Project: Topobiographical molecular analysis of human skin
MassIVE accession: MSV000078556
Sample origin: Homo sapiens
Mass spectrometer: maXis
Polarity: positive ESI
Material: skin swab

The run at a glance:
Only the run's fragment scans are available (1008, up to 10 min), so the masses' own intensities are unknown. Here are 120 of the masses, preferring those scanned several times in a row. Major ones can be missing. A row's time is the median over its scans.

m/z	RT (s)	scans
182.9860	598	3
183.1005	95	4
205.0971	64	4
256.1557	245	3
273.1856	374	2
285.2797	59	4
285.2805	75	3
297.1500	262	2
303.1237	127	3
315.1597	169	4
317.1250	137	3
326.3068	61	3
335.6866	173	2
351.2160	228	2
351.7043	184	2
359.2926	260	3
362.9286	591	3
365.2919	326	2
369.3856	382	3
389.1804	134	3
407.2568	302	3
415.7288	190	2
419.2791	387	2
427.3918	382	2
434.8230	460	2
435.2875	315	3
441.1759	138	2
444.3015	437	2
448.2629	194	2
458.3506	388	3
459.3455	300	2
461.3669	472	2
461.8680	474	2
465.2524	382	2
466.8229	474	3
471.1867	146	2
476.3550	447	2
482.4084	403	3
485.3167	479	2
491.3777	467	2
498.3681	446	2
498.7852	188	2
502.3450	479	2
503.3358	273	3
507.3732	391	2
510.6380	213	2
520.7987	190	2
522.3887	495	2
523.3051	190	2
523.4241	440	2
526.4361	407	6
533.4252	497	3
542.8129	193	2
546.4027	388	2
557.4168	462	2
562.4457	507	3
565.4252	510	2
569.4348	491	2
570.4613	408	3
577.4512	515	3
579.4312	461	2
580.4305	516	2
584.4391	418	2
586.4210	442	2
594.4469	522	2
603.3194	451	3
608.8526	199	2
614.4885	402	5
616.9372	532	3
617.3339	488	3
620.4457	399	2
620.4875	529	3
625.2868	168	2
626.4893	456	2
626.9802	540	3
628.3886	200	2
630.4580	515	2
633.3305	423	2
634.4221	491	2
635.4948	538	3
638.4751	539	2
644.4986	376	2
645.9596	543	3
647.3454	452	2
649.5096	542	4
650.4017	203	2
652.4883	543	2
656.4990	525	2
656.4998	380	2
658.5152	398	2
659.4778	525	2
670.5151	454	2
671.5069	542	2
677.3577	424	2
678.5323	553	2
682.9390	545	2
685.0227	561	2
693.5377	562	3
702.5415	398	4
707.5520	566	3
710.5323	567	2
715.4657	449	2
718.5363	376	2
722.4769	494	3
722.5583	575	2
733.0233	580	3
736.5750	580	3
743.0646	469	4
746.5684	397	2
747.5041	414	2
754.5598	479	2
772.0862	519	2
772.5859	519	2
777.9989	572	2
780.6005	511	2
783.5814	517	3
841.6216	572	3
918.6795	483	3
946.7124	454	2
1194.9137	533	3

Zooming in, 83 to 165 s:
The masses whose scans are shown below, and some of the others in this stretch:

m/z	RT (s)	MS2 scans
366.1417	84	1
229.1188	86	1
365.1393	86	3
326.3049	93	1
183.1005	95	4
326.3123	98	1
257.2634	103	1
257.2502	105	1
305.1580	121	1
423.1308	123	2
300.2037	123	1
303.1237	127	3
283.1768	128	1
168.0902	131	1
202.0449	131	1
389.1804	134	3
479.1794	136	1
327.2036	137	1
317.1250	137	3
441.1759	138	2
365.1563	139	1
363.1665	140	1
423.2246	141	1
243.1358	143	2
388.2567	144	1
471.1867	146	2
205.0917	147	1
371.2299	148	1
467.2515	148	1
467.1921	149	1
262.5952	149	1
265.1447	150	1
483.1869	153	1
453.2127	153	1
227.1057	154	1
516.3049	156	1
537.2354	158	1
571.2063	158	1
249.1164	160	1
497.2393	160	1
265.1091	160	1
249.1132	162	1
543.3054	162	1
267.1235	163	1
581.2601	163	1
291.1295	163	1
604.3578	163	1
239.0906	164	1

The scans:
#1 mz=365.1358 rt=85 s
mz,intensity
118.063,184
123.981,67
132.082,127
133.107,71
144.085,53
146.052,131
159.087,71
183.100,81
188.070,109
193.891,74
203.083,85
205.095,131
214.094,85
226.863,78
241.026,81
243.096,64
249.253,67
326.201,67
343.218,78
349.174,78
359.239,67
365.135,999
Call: Best ion formula, uncertain: C20H22NaO5+. This ion alone may not settle the call.

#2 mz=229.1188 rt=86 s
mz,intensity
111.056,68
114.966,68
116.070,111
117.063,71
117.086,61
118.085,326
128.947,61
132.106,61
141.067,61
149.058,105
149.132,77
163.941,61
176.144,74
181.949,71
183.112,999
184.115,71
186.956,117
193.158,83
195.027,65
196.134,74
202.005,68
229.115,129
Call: Best ion formula, uncertain: C10H17N2O4+.
Peaks:
m/z 111.056 C5H7N2O+ loss of C5H10O3
m/z 116.070 C5H10NO2+ loss of C5H7NO2
m/z 118.085 C5H12NO2+ loss of C5H5NO2
m/z 141.067 C6H9N2O2+ loss of C4H8O2
m/z 149.058 C9H9O2+
m/z 183.112 C9H15N2O2+ loss of CH2O2
m/z 229.115 precursor
Chance of each structure for C10H16N2O4 [M+H]+:
Pyroglutamylvaline, CC(C)C(NC(=O)C1CCC(=O)N1)C(=O)O, p=21%
none of these, p=79%

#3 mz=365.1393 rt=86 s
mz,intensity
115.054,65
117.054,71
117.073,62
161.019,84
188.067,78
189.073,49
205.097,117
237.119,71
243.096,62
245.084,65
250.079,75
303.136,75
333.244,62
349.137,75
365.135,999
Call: Best ion formula, uncertain: C20H22NaO5+. This ion alone may not settle the call.
Peaks:
m/z 115.054 C9H7+
m/z 117.054 C5H9O3+
m/z 161.019 C7H6NaO3+
m/z 243.096 C13H16NaO3+ loss of C7H6O2
m/z 303.136 C19H20NaO2+ loss of CH2O3
m/z 365.135 precursor

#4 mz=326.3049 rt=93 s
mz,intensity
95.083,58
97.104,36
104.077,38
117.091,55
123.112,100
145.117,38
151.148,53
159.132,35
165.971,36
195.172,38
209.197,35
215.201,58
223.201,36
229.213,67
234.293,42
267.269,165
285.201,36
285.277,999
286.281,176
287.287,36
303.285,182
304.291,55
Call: Best ion formula, uncertain: C20H40NO2+. This scan alone may not settle the call.
Peaks:
m/z 95.083 C7H11+
m/z 117.091 C6H13O2+
m/z 151.148 C11H19+ loss of C9H21NO2
m/z 215.201 C13H27O2+ loss of C7H13N
m/z 229.213 C14H29O2+ loss of C6H11N
m/z 267.269 C18H35O+ loss of C2H5NO
m/z 285.277 C18H37O2+ loss of C2H3N

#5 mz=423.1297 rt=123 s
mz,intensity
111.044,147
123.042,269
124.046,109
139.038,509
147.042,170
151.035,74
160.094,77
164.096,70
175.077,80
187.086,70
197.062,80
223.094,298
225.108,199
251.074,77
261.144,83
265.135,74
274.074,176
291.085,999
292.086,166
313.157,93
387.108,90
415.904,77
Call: Ion C20H23O10+, likely [M+H]+ of C20H22O10; structure open.
Peaks:
m/z 111.044 C6H7O2+
m/z 123.042 C7H7O2+
m/z 139.038 C7H7O3+
m/z 147.042 C9H7O2+
m/z 223.094 C12H15O4+
m/z 225.108 C12H17O4+ loss of C8H6O6
m/z 251.074 C9H15O8+ loss of C11H8O2
m/z 291.085 C15H15O6+ loss of C5H8O4
m/z 387.108 C20H19O8+ loss of 2 H2O
Chance of each structure for C20H22O10 [M+H]+:
OCC1OC(Oc2cc(O)c3c(c2)OC(c2ccc(O)c(O)c2)C(O)C3)C(O)C1O, p=9%
OCC1OC(OC2Cc3c(O)cc(O)cc3OC2c2ccc(O)c(O)c2)C(O)C1O, p=9%
Oc1ccc(C2Oc3cc(OC4OCC(O)C(O)C4O)cc(O)c3CC2O)cc1O, p=7%
Oc1cc(OC2OCC(O)C(O)C2O)c2c(c1)OC(c1ccc(O)c(O)c1)C(O)C2, p=3%
none of these, p=72%

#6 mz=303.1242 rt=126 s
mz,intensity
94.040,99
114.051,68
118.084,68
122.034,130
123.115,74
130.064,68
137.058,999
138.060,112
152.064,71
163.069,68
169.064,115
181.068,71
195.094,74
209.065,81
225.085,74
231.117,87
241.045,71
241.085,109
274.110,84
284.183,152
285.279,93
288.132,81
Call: Ion C17H19O5+, likely [M+H]+ of C17H18O5; structure open. This scan alone may not settle the call.
Peaks:
m/z 123.115 C9H15+ loss of C8H4O5
m/z 137.058 C8H9O2+ loss of C9H10O3
m/z 169.064 C12H9O+ loss of C5H10O4
m/z 241.085 C15H13O3+ loss of C2H6O2

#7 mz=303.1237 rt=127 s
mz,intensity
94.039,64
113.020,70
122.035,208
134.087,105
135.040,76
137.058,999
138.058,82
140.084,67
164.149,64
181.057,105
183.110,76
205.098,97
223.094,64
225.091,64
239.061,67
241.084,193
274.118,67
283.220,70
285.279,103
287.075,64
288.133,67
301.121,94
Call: Best ion formula, uncertain: C17H19O5+.
Peaks:
m/z 137.058 C8H9O2+ loss of C9H10O3
m/z 205.098 C16H13+
m/z 223.094 C12H15O4+ loss of C5H4O
m/z 225.091 C15H13O2+ loss of C2H6O3
m/z 241.084 C15H13O3+ loss of C2H6O2

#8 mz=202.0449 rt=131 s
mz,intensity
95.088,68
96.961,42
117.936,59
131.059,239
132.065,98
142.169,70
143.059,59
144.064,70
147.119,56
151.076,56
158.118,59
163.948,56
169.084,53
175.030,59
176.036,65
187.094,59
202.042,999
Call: Likely Thiabendazole, c1ccc2[nH]c(-c3cscn3)nc2c1 (C10H7N3S, [M+H]+).

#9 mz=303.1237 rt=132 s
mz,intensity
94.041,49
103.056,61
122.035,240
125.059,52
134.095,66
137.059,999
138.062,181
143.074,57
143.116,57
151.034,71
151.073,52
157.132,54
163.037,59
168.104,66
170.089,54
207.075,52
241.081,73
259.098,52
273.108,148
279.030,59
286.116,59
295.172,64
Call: Best ion formula, uncertain: C17H19O5+.
Peaks:
m/z 125.059 C7H9O2+ loss of C10H10O3
m/z 137.059 C8H9O2+ loss of C9H10O3
m/z 151.073 C9H11O2+ loss of C8H8O3
m/z 163.037 C9H7O3+ loss of C8H12O2
m/z 259.098 C15H15O4+ loss of C2H4O
m/z 273.108 C16H17O4+ loss of CH2O

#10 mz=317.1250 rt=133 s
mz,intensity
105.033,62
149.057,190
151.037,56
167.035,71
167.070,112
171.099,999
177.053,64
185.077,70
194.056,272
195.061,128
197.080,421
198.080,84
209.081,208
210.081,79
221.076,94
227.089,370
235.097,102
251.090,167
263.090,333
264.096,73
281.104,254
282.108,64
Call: Best ion formula, uncertain: C14H21O8+. May be an in-source fragment.
Peaks:
m/z 105.033 C7H5O+
m/z 151.037 C8H7O3+ loss of C6H14O5
m/z 167.035 C8H7O4+ loss of C6H14O4
m/z 167.070 C9H11O3+ loss of C5H10O5
m/z 171.099 C9H15O3+ loss of C5H6O5
m/z 197.080 C10H13O4+ loss of C4H8O4
m/z 209.081 C11H13O4+ loss of C3H8O4
m/z 227.089 C11H15O5+ loss of C3H6O3
m/z 235.097 C13H15O4+
m/z 251.090 C13H15O5+
m/z 263.090 C14H15O5+ loss of 3 H2O

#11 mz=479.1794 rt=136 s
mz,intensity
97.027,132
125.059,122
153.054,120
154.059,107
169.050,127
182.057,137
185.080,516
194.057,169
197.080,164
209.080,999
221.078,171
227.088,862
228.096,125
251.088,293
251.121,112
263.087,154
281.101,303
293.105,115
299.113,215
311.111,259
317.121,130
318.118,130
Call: Likely Kelampayoside A, COc1cc(OC2OC(COC3OCC(O)(CO)C3O)C(O)C(O)C2O)cc(OC)c1OC or a close isomer (C20H30O13, [M+H]+).
Peaks:
m/z 97.027 C5H5O2+
m/z 125.059 C7H9O2+
m/z 153.054 C8H9O3+
m/z 169.050 C8H9O4+
m/z 185.080 C9H13O4+
m/z 197.080 C10H13O4+
m/z 209.080 C11H13O4+
m/z 221.078 C12H13O4+
m/z 227.088 C11H15O5+
m/z 251.088 C13H15O5+
m/z 263.087 C14H15O5+
m/z 281.101 C14H17O6+ loss of C6H14O7
m/z 299.113 C14H19O7+ loss of C6H12O6
m/z 311.111 C15H19O7+ loss of C5H12O6
m/z 317.121 C14H21O8+ loss of C6H10O5
Chance of each structure for C20H30O13 [M+H]+:
Kelampayoside A, COc1cc(OC2OC(COC3OCC(O)(CO)C3O)C(O)C(O)C2O)cc(OC)c1OC, p=23%
COc1cc(OC2OC(COC3OCC(O)C(O)C3O)C(O)C(O)C2O)cc(OC)c1OC, p=3%
none of these, p=74%

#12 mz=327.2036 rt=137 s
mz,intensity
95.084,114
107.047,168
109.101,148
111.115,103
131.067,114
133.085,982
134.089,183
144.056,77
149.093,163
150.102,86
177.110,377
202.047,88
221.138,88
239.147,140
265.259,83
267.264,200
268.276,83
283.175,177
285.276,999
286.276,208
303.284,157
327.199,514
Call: Best ion formula, uncertain: C14H31O8+.
Peaks:
m/z 95.084 C7H11+
m/z 107.047 C7H7O+
m/z 109.101 C8H13+
m/z 111.115 C8H15+
m/z 133.085 C6H13O3+ loss of C8H18O5
m/z 177.110 C8H17O4+ loss of C6H14O4
m/z 221.138 C10H21O5+ loss of C4H10O3
m/z 239.147 C10H23O6+ loss of C4H8O2
m/z 283.175 C12H27O7+ loss of C2H4O
m/z 327.199 precursor

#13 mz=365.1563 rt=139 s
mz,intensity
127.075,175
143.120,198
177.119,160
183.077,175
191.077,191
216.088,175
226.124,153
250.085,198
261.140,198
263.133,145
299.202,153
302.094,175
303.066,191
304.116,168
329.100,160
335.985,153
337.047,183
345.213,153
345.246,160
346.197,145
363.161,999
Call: Best ion formula, uncertain: C14H30KO8+. This ion alone may not settle the call.

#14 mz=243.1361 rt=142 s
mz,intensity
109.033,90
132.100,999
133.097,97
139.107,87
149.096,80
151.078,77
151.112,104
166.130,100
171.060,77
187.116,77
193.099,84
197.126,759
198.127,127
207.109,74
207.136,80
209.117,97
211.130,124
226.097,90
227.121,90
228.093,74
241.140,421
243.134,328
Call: Best ion formula, uncertain: C11H19N2O4+.
Peaks:
m/z 132.100 C6H14NO2+ loss of C5H5NO2
m/z 133.097 C5H13N2O2+ loss of C6H6O2
m/z 149.096 C10H13O+ loss of CH6N2O3
m/z 151.112 C10H15O+ loss of CH4N2O3
m/z 197.126 C10H17N2O2+ loss of CH2O2
m/z 243.134 precursor
Chance of each structure for C11H18N2O4 [M+H]+:
Pyroglutamylleucine, CC(C)CC(NC(=O)C1CCC(=O)N1)C(=O)O, p=29%
PyroglutamylIsoleucine, CCC(C)C(NC(=O)C1CCC(=O)N1)C(=O)O, p=5%
none of these, p=66%

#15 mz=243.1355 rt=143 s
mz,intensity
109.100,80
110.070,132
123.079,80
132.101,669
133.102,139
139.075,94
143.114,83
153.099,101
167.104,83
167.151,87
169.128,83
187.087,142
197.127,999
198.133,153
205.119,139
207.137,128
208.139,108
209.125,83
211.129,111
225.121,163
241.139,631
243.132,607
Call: Best ion formula, uncertain: C11H19N2O4+. This scan alone may not settle the call.
Peaks:
m/z 109.100 C8H13+ loss of C3H6N2O4
m/z 123.079 C8H11O+ loss of C3H8N2O3
m/z 132.101 C6H14NO2+ loss of C5H5NO2
m/z 139.075 C8H11O2+ loss of C3H8N2O2
m/z 167.104 C10H15O2+ loss of CH4N2O2
m/z 197.127 C10H17N2O2+ loss of CH2O2
m/z 205.119 C8H17N2O4+ loss of C3H2
m/z 225.121 C11H17N2O3+ loss of H2O
m/z 243.132 precursor
Chance of each structure for C11H18N2O4 [M+H]+:
Pyroglutamylleucine, CC(C)CC(NC(=O)C1CCC(=O)N1)C(=O)O, p=19%
PyroglutamylIsoleucine, CCC(C)C(NC(=O)C1CCC(=O)N1)C(=O)O, p=8%
none of these, p=73%

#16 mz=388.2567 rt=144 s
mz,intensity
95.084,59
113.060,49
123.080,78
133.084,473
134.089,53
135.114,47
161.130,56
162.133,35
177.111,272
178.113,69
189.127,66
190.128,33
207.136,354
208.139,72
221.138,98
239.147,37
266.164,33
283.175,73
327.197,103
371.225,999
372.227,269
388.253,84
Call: Likely Octaethylene glycol, OCCOCCOCCOCCOCCOCCOCCOCCO (C16H34O9, [M+NH4]+).
Peaks:
m/z 95.084 C7H11+
m/z 113.060 C6H9O2+
m/z 123.080 C8H11O+
m/z 133.084 C6H13O3+ (*CCOCCOCCO)
m/z 135.114 C10H15+
m/z 161.130 C12H17+
m/z 177.111 C8H17O4+ (*CCOCCOCCOCCO)
m/z 189.127 C13H17O+
m/z 207.136 C13H19O2+
m/z 283.175 C12H27O7+ (*OCCOCCOCCOCCOCCOCCO)
m/z 327.197 C14H31O8+ (*OCCOCCOCCOCCOCCOCCOCCO)
m/z 371.225 C16H35O9+ loss of NH3
m/z 388.253 precursor
Chance of each structure for C16H34O9 [M+NH4]+:
Octaethylene glycol, OCCOCCOCCOCCOCCOCCOCCOCCO, p=81%
none of these, p=19%

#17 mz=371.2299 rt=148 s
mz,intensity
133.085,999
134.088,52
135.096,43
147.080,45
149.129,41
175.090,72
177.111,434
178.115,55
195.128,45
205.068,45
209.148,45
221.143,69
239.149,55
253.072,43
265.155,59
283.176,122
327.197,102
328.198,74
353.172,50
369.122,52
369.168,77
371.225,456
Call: Appears at about the same time as scan 16, and together they fit one molecule, C16H34O9, as [M+NH4]+ there and [M+H]+ here. That would make the ion C16H35O9+.
Peaks:
m/z 133.085 C6H13O3+
m/z 147.080 C10H11O+
m/z 177.111 C8H17O4+ loss of C8H18O5
m/z 239.149 C10H23O6+ loss of C6H12O3
m/z 283.176 C12H27O7+ loss of C4H8O2
m/z 327.197 C14H31O8+ loss of C2H4O
m/z 371.225 precursor

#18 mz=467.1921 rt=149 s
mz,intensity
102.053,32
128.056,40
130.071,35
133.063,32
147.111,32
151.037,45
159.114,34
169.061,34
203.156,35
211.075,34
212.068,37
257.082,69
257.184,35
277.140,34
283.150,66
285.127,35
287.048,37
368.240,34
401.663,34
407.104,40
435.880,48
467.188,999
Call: Best ion formula, uncertain: C21H32NaO10+. This ion alone may not settle the call.

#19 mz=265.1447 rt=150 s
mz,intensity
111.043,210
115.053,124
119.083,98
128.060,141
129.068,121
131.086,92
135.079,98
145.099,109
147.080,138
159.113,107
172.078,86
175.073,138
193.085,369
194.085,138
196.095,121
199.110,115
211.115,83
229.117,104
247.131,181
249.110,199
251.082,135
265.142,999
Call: Best ion formula, uncertain: C15H21O4+.
Peaks:
m/z 111.043 C6H7O2+ loss of C9H14O2
m/z 115.053 C9H7+ loss of C6H14O4
m/z 119.083 C9H11+ loss of C6H10O4
m/z 129.068 C10H9+ loss of C5H12O4
m/z 131.086 C10H11+ loss of C5H10O4
m/z 135.079 C9H11O+ loss of C6H10O3
m/z 145.099 C11H13+ loss of C4H8O4
m/z 147.080 C10H11O+ loss of C5H10O3
m/z 175.073 C11H11O2+ loss of C4H10O2
m/z 193.085 C11H13O3+ loss of C4H8O
m/z 199.110 C14H15O+
m/z 247.131 C15H19O3+ loss of H2O
m/z 249.110 C14H17O4+ loss of CH4
m/z 265.142 precursor
Chance of each structure for C15H20O4 [M+H]+:
Coronopilin, C=C1C(=O)OC2C1CCC(C)C1(O)CCC(=O)C21C, p=13%
none of these, p=87%

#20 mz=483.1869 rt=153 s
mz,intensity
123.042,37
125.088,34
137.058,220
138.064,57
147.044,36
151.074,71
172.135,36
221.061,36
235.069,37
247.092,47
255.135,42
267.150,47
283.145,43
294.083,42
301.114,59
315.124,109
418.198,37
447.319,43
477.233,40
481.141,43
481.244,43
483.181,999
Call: Tentatively CC(CCc1ccc(O)cc1)OC1OC(COC2OCC(O)(CO)C2O)C(O)C(O)C1O or a related isomer (C21H32O11, [M+Na]+). This ion alone may not settle the call.
Peaks:
m/z 147.044 C9H7O2+
m/z 247.092 C12H16NaO4+
m/z 301.114 C10H21O10+ loss of C11H11NaO
m/z 483.181 precursor

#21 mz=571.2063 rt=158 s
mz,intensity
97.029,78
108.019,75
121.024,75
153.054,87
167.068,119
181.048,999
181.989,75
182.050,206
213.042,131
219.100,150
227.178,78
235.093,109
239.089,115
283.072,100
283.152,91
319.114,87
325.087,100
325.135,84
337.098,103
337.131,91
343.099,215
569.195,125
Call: Ion C26H35O14+, likely [M+H]+ of C26H34O14; structure open. This scan alone may not settle the call.
Peaks:
m/z 97.029 C5H5O2+
m/z 153.054 C8H9O3+
m/z 167.068 C9H11O3+
m/z 181.048 C9H9O4+
m/z 219.100 C13H15O3+
m/z 227.178 C17H23+
m/z 235.093 C13H15O4+
m/z 239.089 C12H15O5+
m/z 283.072 C20H11O2+
m/z 283.152 C15H23O5+
m/z 319.114 C17H19O6+
m/z 325.087 C15H17O8+
m/z 337.098 C9H21O13+
m/z 343.099 C15H19O9+

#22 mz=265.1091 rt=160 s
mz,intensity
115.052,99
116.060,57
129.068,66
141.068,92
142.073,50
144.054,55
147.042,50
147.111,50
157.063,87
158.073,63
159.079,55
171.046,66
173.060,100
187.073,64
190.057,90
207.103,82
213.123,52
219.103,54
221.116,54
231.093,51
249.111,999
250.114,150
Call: Best ion formula, uncertain: C14H17O5+.

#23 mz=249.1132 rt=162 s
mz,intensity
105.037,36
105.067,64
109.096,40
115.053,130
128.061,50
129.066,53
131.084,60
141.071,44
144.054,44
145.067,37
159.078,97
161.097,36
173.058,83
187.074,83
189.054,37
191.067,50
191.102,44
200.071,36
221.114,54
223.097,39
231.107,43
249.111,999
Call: Best ion formula, uncertain: C14H17O4+.
Peaks:
m/z 115.053 C9H7+ loss of C5H10O4
m/z 131.084 C10H11+ loss of C4H6O4
m/z 159.078 C11H11O+ loss of C3H6O3
m/z 173.058 C11H9O2+ loss of C3H8O2
m/z 187.074 C12H11O2+ loss of C2H6O2
m/z 189.054 C11H9O3+ loss of C3H8O
m/z 191.067 C11H11O3+ loss of C3H6O
m/z 221.114 C13H17O3+ loss of CO
m/z 223.097 C12H15O4+ loss of C2H2
m/z 249.111 precursor

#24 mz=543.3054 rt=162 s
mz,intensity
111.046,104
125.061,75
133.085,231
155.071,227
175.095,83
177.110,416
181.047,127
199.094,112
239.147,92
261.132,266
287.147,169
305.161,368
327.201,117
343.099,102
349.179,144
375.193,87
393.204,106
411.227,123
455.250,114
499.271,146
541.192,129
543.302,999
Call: Best ion formula, uncertain: C24H47O13+.
Peaks:
m/z 133.085 C6H13O3+
m/z 175.095 C8H15O4+
m/z 177.110 C8H17O4+
m/z 181.047 C9H9O4+
m/z 199.094 C10H15O4+
m/z 239.147 C10H23O6+
m/z 261.132 C12H21O6+
m/z 287.147 C14H23O6+
m/z 305.161 C14H25O7+
m/z 327.201 C14H31O8+
m/z 455.250 C20H39O11+ loss of C4H8O2
m/z 499.271 C22H43O12+ loss of C2H4O
m/z 543.302 precursor
Chance of each structure for C24H46O13 [M+H]+:
O=C(O)CCCCC(=O)OCCOCCOCCOCCOCCOCCOCCOCCOCCO, p=12%
O=C(CCCCC(=O)OCCOCCOCCOCCOCCO)OCCOCCOCCOCCO (in silico), p=7%
none of these, p=81%

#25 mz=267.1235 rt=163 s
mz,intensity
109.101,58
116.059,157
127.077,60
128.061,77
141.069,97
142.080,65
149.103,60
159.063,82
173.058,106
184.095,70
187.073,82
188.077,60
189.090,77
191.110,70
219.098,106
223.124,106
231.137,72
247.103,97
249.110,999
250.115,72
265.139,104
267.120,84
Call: Best ion formula, uncertain: C14H19O5+. This scan alone may not settle the call.
Peaks:
m/z 109.101 C8H13+ loss of C6H6O5
m/z 141.069 C11H9+
m/z 159.063 C7H11O4+ loss of C7H8O
m/z 173.058 C11H9O2+
m/z 187.073 C12H11O2+
m/z 189.090 C12H13O2+ loss of C2H6O3
m/z 219.098 C13H15O3+ loss of CH4O2
m/z 249.110 C14H17O4+ loss of H2O
m/z 267.120 precursor

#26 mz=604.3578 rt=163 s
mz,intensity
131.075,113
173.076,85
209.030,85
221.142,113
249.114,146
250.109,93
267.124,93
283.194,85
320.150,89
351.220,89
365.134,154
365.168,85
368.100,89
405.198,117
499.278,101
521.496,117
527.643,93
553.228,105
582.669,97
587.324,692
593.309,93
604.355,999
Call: Best ion formula, uncertain: C26H54NO14+. This scan alone may not settle the call.

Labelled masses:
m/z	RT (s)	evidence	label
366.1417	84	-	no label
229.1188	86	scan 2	tentatively C10H17N2O4+
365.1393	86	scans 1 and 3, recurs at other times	tentatively C20H22NaO5+ (perhaps background, or a peak's tail)
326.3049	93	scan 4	tentatively C20H40NO2+
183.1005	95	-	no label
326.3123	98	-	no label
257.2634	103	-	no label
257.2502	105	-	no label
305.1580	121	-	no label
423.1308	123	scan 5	probably C20H22O10 [M+H]+
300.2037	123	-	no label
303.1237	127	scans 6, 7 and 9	probably C17H18O5 [M+H]+
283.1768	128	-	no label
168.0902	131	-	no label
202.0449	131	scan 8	likely Thiabendazole, C10H7N3S [M+H]+
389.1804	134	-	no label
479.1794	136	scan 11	likely Kelampayoside A or an isomer, C20H30O13 [M+H]+
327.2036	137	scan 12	tentatively C14H31O8+
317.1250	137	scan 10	tentatively C14H21O8+
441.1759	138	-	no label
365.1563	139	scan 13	tentatively C14H30KO8+
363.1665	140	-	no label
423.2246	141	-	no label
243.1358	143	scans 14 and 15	tentatively C11H19N2O4+
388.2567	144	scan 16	likely Octaethylene glycol, C16H34O9 [M+NH4]+, usually a lab contaminant
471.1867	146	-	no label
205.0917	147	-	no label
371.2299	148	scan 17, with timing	probably [M+H]+ of the molecule that gives 388.2567 (likely Octaethylene glycol), usually a lab contaminant
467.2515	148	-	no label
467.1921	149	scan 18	tentatively C21H32NaO10+
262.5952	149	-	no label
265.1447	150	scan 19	tentatively C15H21O4+
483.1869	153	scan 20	tentatively CC(CCc1ccc(O)cc1)OC1OC(COC2OCC(O)(CO)C2O)C(O)C(O)C1O or an isomer, C21H32O11 [M+Na]+
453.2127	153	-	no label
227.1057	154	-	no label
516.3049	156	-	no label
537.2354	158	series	probably a PEG-type polymer or detergent, one of a series with steps of C2H4O
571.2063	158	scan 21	probably C26H34O14 [M+H]+
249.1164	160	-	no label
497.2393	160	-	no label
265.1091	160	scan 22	tentatively C14H17O5+
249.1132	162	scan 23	tentatively C14H17O4+
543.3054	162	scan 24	tentatively C24H47O13+
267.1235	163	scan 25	tentatively C14H19O5+
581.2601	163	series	probably a PEG-type polymer or detergent, one of a series with steps of C2H4O
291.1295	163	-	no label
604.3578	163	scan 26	tentatively C26H54NO14+
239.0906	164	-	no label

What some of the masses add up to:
- At 144 s, 2 masses probably come from one molecule, likely Octaethylene glycol (C16H34O9), usually a lab contaminant: 388.2567 [M+NH4]+ and 371.2299 [M+H]+.